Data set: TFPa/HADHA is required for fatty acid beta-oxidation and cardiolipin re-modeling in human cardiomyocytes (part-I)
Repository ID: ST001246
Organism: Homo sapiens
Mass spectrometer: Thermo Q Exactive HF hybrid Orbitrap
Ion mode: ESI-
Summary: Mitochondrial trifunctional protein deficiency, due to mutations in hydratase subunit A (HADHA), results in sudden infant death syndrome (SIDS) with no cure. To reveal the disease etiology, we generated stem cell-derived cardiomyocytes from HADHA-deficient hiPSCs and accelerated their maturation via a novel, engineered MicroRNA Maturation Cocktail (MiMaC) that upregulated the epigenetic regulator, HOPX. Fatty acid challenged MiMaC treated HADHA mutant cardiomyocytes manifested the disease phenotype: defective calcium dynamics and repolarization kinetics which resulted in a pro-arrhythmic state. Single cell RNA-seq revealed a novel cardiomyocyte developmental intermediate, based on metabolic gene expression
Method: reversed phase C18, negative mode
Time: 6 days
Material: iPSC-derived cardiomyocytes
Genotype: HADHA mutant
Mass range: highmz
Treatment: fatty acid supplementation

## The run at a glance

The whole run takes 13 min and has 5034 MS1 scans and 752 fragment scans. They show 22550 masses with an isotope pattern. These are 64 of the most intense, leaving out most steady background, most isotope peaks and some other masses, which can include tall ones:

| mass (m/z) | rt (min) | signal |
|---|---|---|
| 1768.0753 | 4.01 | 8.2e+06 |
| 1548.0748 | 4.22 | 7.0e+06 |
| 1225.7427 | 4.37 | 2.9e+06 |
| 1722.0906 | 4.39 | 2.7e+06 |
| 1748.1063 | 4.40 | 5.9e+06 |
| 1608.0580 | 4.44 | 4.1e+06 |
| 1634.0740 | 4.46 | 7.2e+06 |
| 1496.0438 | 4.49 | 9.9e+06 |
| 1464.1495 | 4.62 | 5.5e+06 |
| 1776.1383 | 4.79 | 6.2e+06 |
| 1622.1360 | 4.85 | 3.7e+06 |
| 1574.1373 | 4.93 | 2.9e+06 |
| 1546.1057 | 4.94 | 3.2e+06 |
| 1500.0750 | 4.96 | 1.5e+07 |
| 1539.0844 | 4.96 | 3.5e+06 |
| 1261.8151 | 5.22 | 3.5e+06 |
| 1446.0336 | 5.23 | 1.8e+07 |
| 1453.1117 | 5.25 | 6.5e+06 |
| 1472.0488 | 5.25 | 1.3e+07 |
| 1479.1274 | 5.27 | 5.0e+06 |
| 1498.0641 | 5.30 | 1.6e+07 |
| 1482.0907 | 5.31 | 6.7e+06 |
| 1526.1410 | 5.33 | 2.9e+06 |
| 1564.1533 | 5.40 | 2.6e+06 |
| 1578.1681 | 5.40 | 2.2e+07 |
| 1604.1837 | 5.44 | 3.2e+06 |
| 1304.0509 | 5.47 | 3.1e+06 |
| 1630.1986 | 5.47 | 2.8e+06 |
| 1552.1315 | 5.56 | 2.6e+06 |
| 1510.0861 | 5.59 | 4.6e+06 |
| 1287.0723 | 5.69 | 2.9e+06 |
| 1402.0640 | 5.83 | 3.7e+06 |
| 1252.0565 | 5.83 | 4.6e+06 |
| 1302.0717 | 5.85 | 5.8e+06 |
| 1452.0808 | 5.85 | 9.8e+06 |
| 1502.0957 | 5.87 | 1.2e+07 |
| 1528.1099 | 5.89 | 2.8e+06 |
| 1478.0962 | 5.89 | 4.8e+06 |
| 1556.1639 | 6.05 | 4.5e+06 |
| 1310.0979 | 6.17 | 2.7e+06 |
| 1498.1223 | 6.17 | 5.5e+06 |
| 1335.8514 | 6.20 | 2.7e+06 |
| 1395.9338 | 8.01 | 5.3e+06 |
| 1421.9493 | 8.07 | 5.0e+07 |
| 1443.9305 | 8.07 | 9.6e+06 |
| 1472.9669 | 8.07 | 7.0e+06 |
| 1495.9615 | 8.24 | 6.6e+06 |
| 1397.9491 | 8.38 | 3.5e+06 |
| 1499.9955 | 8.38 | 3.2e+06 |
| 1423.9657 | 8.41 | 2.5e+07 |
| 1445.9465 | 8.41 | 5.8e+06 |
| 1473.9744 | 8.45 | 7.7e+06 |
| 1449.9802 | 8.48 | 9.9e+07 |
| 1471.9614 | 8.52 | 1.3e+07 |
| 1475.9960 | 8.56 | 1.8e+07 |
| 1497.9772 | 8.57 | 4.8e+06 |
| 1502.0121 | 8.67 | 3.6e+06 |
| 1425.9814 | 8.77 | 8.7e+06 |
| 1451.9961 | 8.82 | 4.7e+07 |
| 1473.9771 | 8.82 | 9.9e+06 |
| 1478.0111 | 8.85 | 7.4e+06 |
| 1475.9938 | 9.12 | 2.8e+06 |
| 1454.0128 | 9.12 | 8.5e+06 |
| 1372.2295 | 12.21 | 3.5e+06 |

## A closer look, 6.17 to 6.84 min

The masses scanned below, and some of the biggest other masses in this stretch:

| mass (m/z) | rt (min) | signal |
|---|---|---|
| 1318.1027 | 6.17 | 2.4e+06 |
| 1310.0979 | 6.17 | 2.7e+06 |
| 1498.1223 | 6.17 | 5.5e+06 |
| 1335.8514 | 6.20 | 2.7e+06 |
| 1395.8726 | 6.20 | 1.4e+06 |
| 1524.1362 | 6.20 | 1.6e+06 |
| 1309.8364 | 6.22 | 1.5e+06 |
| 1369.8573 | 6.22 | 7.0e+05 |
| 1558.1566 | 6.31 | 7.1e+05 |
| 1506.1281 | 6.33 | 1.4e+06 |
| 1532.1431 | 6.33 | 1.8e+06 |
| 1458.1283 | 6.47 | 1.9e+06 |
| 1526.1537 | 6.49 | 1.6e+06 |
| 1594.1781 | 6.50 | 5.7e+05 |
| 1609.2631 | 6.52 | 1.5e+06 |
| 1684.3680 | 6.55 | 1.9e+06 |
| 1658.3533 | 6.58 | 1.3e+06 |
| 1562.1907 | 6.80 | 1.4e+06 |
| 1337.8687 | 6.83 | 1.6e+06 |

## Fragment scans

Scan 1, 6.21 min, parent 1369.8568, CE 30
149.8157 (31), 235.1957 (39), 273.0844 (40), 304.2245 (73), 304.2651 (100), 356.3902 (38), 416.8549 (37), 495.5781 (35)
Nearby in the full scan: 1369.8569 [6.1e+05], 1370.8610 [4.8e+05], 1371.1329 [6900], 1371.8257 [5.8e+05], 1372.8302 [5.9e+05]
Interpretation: Tentative composition C68H125N2O25-. Another ion of the same compound would help confirm this. Confidence 0.73.

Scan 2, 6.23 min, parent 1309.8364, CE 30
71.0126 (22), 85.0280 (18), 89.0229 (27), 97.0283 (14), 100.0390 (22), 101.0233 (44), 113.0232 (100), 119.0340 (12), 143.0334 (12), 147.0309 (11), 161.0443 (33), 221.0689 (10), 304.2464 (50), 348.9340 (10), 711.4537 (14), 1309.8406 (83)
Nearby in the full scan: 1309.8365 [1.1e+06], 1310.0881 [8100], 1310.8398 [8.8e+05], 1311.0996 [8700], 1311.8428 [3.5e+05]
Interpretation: Likely formula C66H122N2O23 ([M-H]-, ion C66H121N2O23-).

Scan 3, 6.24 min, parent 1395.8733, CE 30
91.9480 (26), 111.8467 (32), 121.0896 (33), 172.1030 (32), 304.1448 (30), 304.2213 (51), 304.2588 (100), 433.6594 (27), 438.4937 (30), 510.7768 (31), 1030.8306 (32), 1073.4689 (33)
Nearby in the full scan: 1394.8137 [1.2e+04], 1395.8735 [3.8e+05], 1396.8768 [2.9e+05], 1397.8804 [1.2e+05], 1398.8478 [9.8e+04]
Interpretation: Tentative composition C70H127N2O25-. Another ion of the same compound would help confirm this. Some main peaks are unassigned, so the spectrum may be mixed.

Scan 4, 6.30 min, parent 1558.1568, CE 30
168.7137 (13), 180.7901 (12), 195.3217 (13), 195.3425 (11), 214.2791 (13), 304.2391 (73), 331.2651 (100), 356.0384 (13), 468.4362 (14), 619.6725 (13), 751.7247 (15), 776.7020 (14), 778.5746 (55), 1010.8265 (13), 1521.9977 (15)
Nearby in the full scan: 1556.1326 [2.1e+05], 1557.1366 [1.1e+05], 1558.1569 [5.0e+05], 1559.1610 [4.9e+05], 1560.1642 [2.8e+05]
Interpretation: Tentative composition C90H163N2O14P2-. Another ion of the same compound would help confirm this.

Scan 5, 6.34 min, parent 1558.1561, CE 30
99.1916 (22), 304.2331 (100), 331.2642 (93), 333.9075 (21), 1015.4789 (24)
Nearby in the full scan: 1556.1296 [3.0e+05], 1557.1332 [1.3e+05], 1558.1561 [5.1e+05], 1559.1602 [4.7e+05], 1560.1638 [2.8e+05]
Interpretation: A weak lead: PE O-40:5, C45H82NO7P, [2M-H]-. Another ion of the same compound would help confirm this. Confidence 0.67.

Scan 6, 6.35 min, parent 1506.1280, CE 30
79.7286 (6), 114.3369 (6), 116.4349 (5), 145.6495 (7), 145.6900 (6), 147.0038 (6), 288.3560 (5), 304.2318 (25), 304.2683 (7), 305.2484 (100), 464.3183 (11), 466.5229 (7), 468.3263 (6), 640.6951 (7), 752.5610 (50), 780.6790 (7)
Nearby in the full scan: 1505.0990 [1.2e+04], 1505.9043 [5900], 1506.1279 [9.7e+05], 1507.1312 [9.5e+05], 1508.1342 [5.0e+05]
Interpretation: Ion formula C86H159N2O14P2-; adduct and structure open. Confidence 0.90. Class: Glycerophospholipids. Another ion of the same compound would help confirm this.

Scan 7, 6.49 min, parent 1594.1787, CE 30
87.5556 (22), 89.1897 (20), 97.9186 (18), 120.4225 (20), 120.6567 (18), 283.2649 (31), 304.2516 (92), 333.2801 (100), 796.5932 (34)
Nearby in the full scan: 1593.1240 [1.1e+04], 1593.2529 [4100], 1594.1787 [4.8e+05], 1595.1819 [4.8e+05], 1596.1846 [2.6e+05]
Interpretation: Probably PE 40:3, C45H84NO8P, as [2M-H]-. Another ion of the same compound would help confirm this. Confidence 0.75.

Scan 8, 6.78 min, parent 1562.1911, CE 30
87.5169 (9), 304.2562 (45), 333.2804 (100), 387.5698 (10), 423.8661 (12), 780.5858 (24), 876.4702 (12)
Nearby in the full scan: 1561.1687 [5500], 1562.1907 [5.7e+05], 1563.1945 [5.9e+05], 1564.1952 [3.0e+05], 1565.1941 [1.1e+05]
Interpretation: Tentative composition C90H167N2O14P2-. Another ion of the same compound would help confirm this.

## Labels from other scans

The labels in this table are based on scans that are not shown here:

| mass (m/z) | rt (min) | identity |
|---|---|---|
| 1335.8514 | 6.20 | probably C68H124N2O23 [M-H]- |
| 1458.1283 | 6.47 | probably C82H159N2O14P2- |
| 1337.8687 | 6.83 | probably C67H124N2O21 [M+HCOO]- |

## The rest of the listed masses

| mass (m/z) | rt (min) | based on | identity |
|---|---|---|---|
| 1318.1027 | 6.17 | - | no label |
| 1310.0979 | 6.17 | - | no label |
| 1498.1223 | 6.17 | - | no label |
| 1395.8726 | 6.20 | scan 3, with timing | probably [M+CH3COO]- of the molecule that gives 1335.8514 (C68H124N2O23) |
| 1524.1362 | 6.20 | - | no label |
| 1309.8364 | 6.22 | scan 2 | probably C66H122N2O23 [M-H]- |
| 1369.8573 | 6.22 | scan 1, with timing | probably [M+CH3COO]- of the molecule that gives 1309.8364 (C66H122N2O23) |
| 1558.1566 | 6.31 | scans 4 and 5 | tentatively PE O-40:5, C45H82NO7P [2M-H]- |
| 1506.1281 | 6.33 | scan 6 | probably C86H159N2O14P2- |
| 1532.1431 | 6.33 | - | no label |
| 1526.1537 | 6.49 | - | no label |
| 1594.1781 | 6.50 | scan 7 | likely PE 40:3, C45H84NO8P [2M-H]- |
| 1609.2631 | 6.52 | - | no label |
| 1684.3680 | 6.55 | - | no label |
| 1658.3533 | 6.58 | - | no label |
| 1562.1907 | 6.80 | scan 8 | tentatively C90H167N2O14P2- |

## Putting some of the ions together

- At 6.20 min, 2 masses probably come from one molecule, C68H124N2O23: 1335.8514 [M-H]- and 1395.8726 [M+CH3COO]-.
- At 6.22 min, 2 masses probably come from one molecule, C66H122N2O23: 1309.8364 [M-H]- and 1369.8573 [M+CH3COO]-.